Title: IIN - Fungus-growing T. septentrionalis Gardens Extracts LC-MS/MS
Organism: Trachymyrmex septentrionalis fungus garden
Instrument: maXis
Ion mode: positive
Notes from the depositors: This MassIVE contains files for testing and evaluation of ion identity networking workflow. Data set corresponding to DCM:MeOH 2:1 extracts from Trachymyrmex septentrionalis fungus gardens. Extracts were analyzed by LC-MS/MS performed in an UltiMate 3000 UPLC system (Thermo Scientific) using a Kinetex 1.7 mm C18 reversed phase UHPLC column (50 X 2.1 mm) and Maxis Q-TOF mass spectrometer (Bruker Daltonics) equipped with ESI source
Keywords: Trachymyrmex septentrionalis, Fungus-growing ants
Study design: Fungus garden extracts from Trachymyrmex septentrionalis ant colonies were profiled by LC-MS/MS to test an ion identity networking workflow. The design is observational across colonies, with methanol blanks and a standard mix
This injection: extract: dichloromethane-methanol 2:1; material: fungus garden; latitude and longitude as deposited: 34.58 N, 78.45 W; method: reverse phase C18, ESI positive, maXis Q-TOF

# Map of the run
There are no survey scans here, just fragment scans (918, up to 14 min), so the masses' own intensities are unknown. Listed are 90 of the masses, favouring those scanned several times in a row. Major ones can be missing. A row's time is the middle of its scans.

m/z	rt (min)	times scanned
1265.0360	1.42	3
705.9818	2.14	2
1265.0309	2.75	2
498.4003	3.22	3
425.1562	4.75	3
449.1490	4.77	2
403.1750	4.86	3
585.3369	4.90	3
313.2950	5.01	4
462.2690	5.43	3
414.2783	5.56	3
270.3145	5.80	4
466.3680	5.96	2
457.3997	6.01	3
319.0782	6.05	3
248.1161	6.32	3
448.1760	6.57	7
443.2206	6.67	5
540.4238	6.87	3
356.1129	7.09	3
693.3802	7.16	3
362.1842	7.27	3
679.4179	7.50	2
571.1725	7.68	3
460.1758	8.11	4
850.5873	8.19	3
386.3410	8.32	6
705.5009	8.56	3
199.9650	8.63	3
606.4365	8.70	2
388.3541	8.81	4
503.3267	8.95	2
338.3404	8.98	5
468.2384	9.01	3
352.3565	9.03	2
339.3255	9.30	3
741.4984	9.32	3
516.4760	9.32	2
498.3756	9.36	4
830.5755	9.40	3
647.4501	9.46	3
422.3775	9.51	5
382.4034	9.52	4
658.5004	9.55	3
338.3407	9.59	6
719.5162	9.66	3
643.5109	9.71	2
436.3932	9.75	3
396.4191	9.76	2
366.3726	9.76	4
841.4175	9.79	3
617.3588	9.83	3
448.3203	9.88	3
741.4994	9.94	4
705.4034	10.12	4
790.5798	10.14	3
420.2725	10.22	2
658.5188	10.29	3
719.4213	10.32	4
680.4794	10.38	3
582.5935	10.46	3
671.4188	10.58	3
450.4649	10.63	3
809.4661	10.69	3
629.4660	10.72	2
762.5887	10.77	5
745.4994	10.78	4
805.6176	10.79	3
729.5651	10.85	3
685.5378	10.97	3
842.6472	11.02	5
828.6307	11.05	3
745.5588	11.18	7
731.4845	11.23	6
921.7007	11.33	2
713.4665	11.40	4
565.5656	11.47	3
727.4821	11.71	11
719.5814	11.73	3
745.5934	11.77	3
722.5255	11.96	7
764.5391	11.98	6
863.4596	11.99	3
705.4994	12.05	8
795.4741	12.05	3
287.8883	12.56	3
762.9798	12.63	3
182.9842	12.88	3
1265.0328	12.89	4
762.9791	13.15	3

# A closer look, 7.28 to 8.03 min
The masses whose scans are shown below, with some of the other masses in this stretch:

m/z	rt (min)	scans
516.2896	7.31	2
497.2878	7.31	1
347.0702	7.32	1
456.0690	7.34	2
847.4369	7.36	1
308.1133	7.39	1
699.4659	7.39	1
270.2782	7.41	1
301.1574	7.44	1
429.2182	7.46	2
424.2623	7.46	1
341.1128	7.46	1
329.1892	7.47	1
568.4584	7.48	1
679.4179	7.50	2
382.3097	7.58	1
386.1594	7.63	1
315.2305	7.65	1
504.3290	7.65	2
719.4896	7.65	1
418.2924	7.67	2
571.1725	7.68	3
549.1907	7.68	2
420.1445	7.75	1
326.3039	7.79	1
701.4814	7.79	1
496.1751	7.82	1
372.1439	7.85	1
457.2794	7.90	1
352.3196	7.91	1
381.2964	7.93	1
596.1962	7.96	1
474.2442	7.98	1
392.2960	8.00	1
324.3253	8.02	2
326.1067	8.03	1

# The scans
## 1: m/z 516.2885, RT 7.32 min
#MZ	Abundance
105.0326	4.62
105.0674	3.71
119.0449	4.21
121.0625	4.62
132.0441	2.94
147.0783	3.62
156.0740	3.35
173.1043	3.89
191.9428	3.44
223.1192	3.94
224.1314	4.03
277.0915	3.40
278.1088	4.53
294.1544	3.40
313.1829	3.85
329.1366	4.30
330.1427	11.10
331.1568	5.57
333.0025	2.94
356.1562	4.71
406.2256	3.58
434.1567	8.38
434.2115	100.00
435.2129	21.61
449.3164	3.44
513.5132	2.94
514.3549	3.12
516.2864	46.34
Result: Formula candidates: C28H42N3O4S+ 0.08. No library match.

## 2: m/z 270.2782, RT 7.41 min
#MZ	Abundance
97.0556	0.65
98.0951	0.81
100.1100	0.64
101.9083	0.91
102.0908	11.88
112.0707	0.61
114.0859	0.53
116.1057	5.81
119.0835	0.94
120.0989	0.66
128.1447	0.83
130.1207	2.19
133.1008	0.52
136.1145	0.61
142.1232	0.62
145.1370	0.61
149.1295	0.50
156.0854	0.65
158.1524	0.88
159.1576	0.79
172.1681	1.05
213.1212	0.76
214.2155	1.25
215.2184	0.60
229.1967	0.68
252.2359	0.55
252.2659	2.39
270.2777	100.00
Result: C17H36NO+; most likely C17H35NO as [M+H]+. No structure assigned. Estimated probability 0.97.
Possible structures for C17H35NO [M+H]+ (probability):
N,N-dimethylpentadecanamide, CCCCCCCCCCCCCCC(=O)N(C)C, p=0.20
something else, p=0.80
Peak assignments:
98.0951 C6H12N+
102.0908 C5H12NO+
116.1057 C6H14NO+
142.1232 C8H16NO+
172.1681 C10H22NO+ (loss of C7H14)
214.2155 C13H28NO+ (loss of C4H8)
270.2777 C17H36NO+ (precursor)

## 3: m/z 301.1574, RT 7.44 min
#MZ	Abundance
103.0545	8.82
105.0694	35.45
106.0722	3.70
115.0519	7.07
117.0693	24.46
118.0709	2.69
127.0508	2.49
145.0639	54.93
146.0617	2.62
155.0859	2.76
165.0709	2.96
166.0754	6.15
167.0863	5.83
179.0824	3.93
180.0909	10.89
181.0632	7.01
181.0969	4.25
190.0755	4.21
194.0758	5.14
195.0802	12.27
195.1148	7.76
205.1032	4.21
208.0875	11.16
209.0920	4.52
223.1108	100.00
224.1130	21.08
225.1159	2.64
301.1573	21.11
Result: Best ion formula, uncertain: C22H21O+. Estimated probability 0.84.
Peak assignments:
103.0545 C8H7+
105.0694 C8H9+
117.0693 C9H9+
145.0639 C10H9O+
167.0863 C13H11+
181.0632 C13H9O+
195.0802 C14H11O+
223.1108 C16H15O+ (loss of C6H6)
301.1573 C22H21O+ (precursor)

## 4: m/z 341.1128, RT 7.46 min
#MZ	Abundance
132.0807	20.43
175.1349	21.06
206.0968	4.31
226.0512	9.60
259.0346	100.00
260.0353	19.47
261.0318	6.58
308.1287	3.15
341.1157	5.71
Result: C19H21N2S2+; most likely C19H20N2S2 as [M+H]+. No structure assigned. Estimated probability 0.95. Likely class: Benzothiazoles.
Peak assignments:
132.0807 C9H10N+
206.0968 C15H12N+
259.0346 C13H11N2S2+ (loss of C6H10)
341.1157 C19H21N2S2+ (precursor)

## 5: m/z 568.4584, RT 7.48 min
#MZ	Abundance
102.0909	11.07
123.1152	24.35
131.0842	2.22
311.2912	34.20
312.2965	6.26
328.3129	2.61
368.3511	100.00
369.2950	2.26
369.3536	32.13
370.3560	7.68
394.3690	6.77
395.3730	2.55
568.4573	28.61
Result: C33H62NO6+; most likely C33H61NO6 as [M+H]+. No structure assigned. Estimated probability 0.87.
Possible structures for C33H61NO6 [M+H]+ (probability):
CCCCCCCCCCCCCCCCCC(=O)OCCN1C(C)(C)CC(OC(=O)CCC(=O)O)CC1(C)C (in silico), p=0.22
something else, p=0.78
Peak assignments:
102.0909 C5H12NO+
368.3511 C23H46NO2+
394.3690 C25H48NO2+
568.4573 C33H62NO6+ (precursor)

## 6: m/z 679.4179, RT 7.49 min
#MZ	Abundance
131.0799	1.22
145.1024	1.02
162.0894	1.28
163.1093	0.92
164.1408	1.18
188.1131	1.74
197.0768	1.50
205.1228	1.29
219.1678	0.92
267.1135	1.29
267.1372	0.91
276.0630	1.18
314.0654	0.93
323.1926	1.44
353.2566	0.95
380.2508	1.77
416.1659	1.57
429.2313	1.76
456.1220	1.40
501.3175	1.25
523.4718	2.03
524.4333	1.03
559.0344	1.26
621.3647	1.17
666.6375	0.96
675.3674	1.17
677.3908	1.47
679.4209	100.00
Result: Composition C39H60NaO8+; not identified further. This ion alone may not settle the call.

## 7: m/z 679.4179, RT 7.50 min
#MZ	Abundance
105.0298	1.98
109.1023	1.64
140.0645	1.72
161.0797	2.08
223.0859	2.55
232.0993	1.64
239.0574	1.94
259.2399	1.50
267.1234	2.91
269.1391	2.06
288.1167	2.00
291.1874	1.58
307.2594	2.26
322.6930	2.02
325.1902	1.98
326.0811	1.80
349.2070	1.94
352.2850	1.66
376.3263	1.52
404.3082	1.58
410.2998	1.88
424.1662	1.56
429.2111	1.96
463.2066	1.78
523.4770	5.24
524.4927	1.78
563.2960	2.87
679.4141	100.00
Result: Best ion formula, uncertain: C39H60NaO8+. This ion alone may not settle the call.

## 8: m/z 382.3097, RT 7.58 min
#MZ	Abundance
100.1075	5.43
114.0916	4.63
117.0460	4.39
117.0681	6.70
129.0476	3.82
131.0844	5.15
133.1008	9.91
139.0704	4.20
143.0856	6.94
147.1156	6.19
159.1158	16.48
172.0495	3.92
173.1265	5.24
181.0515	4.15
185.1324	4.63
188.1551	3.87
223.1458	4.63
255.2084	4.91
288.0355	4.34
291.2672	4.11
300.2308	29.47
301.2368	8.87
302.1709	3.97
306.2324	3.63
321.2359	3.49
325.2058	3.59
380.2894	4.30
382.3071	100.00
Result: C26H40NO+; most likely C26H39NO as [M+H]+. No structure assigned. Estimated probability 0.93. Likely class: Prenol lipids. A better scan would help confirm this.
Possible structures for C26H39NO [M+H]+ (probability):
CC(C)c1ccc2c(c1)CCC1C(C)(C(=O)NC3CCCCC3)CCCC21C, p=0.44
C=C1CC23CCC4C(C)(C(=O)NC5CCCCC5)CCCC4(C)C2=CCC1C3, p=0.11
something else, p=0.45
Peak assignments:
114.0916 C6H12NO+
131.0844 C10H11+
133.1008 C10H13+
143.0856 C11H11+
147.1156 C11H15+
159.1158 C12H15+
185.1324 C14H17+
255.2084 C19H27+
291.2672 C20H35O+ (loss of C6H5N)
300.2308 C20H30NO+ (loss of C6H10)
382.3071 C26H40NO+ (precursor)

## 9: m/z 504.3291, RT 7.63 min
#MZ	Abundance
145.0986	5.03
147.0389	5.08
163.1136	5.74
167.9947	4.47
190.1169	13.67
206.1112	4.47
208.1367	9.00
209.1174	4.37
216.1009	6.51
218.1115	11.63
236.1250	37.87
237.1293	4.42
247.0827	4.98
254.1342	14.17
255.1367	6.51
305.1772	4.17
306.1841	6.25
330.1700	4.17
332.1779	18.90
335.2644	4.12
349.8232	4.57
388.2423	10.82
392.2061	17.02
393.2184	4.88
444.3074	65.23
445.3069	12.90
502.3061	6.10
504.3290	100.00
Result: C27H47NNaO6+; most likely C27H47NO6 as [M+Na]+. No structure assigned. A better scan would help confirm this. Estimated probability 0.89.
Peak assignments:
209.1174 C12H17O3+
236.1250 C11H19NNaO3+
254.1342 C11H21NNaO4+
305.1772 C18H25O4+
330.1700 C17H25NNaO4+
388.2423 C21H35NNaO4+
392.2061 C19H31NNaO6+
444.3074 C25H43NNaO4+ (loss of C2H4O2)
504.3290 C27H47NNaO6+ (precursor)

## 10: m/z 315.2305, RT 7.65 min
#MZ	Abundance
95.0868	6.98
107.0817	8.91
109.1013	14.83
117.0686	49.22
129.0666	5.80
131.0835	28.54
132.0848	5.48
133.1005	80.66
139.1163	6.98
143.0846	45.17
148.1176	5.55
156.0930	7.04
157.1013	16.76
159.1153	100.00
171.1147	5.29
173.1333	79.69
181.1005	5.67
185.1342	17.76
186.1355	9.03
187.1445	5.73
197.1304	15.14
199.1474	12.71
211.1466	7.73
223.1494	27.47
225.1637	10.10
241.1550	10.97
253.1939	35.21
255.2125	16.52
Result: C21H31O2+; most likely C21H30O2 as [M+H]+. No structure assigned. Estimated probability 0.93. Likely class: Prenol lipids.
Possible structures for C21H30O2 [M+H]+ (probability):
Methyl dehydroabietate, COC(=O)C1(C)CCCC2(C)c3ccc(C(C)C)cc3CCC12, p=0.45
something else, p=0.55
Peak assignments:
95.0868 C7H11+
109.1013 C8H13+
117.0686 C9H9+
133.1005 C10H13+
143.0846 C11H11+
157.1013 C12H13+
173.1333 C13H17+
199.1474 C15H19+
211.1466 C16H19+
225.1637 C17H21+ (loss of C4H10O2)
253.1939 C19H25+ (loss of C2H6O2)
255.2125 C19H27+ (loss of C2H4O2)

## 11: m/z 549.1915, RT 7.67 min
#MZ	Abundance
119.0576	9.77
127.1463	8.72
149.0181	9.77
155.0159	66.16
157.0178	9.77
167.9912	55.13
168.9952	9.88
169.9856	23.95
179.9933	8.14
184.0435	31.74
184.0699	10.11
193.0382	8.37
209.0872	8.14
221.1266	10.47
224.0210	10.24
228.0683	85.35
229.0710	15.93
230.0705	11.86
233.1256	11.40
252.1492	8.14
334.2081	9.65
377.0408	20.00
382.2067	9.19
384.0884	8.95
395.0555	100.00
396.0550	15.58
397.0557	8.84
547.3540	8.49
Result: C27H37N2O4S3+; most likely C27H36N2O4S3 as [M+H]+. No structure assigned. Estimated probability 0.75.
Peak assignments:
149.0181 C7H5N2S+
155.0159 C7H7O2S+
179.9933 C8H6NS2+
184.0435 C8H10NO2S+
224.0210 C10H10NOS2+
228.0683 C10H14NO3S+
395.0555 C17H19N2O3S3+

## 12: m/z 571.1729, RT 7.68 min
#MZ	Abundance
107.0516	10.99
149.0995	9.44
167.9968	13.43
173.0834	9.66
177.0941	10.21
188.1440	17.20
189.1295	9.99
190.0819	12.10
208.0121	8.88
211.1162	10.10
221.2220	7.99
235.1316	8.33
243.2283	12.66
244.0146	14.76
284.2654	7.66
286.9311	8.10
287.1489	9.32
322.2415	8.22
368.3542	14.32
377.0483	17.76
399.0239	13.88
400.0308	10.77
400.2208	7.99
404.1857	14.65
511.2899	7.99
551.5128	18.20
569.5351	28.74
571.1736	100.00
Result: Elutes with scan 11, and together they fit one molecule, C27H36N2O4S3, as [M+H]+ there and [M+Na]+ here. The ion is then C27H36N2NaO4S3+.
Peak assignments:
107.0516 C4H11OS+
149.0995 C7H17OS+
177.0941 C8H17O2S+
188.1440 C13H18N+
189.1295 C10H21OS+
211.1162 C12H19OS+
377.0483 C20H18NaS3+
399.0239 C17H16N2NaO2S3+
571.1736 C27H36N2NaO4S3+ (precursor)

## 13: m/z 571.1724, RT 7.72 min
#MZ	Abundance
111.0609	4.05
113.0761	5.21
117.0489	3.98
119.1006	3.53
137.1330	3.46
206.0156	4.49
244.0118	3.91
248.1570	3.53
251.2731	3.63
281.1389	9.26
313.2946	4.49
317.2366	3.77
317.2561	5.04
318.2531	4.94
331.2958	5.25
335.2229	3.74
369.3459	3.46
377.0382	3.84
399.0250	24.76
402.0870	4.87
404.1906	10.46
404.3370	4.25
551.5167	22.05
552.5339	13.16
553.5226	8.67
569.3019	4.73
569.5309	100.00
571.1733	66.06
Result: Elutes with scan 11, and together they fit one molecule, C27H36N2O4S3, as [M+H]+ there and [M+Na]+ here. So this ion is probably C27H36N2NaO4S3+.

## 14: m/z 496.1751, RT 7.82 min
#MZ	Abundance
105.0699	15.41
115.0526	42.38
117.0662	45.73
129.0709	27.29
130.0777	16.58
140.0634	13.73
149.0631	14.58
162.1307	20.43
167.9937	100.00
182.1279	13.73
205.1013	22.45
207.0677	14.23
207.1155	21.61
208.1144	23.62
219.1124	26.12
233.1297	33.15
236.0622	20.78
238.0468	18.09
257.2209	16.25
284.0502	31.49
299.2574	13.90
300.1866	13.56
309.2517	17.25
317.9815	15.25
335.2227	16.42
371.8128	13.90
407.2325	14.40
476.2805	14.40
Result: Fragments with one fitting formula: 129.0709 C10H9+, 105.0699 C8H9+. No confident formula. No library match.

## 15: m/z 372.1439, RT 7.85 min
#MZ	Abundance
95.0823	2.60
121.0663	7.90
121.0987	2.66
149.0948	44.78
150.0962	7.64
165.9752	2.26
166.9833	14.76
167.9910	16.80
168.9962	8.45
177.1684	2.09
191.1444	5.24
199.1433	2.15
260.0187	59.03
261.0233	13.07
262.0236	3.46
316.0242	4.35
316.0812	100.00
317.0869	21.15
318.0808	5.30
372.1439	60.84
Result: C21H26NOS2+; most likely C21H25NOS2 as [M+H]+. No structure assigned. A better scan would help confirm this. Estimated probability 0.86.
Possible structures for C21H25NOS2 [M+H]+ (probability):
CC(C)(C)c1cc(Sc2nc3ccccc3s2)cc(C(C)(C)C)c1O (in silico), p=0.15
CC(C)(C)c1cc(Sc2nc3ccccc3s2)c(O)c(C(C)(C)C)c1 (in silico), p=0.03
something else, p=0.82
Peak assignments:
149.0948 C10H13O+
191.1444 C13H19O+
260.0187 C13H10NOS2+
316.0812 C17H18NOS2+ (loss of C4H8)
372.1439 C21H26NOS2+ (precursor)

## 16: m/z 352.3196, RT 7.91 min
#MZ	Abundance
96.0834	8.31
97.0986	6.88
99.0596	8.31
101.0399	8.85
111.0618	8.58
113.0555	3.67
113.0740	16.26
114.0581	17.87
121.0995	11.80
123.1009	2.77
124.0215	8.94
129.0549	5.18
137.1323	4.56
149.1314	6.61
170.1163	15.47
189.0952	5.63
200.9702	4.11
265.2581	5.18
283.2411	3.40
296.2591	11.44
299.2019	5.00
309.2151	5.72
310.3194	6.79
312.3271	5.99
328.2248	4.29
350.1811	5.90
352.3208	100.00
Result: Mass differences fit C4H8 to 296.2591. Fragments with one fitting formula: 137.1323 C10H17+. No confident formula. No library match.

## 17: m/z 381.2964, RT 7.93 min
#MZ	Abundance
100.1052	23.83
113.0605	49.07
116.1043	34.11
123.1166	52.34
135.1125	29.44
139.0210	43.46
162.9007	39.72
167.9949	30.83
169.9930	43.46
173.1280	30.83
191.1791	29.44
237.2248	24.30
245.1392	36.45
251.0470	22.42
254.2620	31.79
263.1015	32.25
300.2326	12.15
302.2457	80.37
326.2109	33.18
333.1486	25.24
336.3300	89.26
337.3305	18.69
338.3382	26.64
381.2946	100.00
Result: Fragments with one fitting formula: 123.1166 C9H15+, 113.0605 C6H9O2+. No confident formula. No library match.

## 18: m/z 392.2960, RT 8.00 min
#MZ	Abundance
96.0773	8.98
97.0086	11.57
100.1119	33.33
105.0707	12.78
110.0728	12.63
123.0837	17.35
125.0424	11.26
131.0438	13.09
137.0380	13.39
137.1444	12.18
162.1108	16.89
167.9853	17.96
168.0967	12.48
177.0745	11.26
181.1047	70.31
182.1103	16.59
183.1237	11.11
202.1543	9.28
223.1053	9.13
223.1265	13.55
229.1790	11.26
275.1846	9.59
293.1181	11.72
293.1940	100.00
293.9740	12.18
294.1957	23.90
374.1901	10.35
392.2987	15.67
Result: Fragments with one fitting formula: 105.0707 C8H9+, 100.1119 C6H14N+. No confident formula. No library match.

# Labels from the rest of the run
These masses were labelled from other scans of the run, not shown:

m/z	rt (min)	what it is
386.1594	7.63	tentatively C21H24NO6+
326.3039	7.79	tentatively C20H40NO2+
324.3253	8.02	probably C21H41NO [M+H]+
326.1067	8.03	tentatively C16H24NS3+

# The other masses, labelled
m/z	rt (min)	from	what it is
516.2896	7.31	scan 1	not assigned
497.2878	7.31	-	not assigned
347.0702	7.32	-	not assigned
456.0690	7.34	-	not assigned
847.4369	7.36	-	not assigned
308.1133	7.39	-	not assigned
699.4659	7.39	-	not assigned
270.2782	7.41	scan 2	probably C17H35NO [M+H]+
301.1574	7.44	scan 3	tentatively C22H21O+
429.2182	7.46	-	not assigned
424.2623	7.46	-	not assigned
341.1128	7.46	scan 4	probably C19H20N2S2 [M+H]+
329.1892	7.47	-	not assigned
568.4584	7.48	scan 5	probably C33H61NO6 [M+H]+
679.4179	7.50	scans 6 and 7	probably C39H60NaO8+
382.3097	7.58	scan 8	probably C26H39NO [M+H]+
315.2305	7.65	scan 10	probably C21H30O2 [M+H]+
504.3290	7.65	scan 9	probably C27H47NO6 [M+Na]+
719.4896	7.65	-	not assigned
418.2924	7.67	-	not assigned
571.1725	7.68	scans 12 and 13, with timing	probably [M+Na]+ of the molecule that gives 549.1907 (C27H36N2O4S3)
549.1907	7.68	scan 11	probably C27H36N2O4S3 [M+H]+
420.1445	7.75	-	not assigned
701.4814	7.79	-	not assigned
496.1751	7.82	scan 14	not assigned
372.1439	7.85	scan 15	probably C21H25NOS2 [M+H]+
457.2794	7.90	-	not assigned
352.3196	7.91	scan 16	not assigned
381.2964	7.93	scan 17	not assigned
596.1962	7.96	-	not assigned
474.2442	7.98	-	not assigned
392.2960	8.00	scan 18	not assigned

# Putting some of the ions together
- At 7.68 min, 2 masses probably come from one molecule, C27H36N2O4S3: 549.1907 [M+H]+ and 571.1725 [M+Na]+.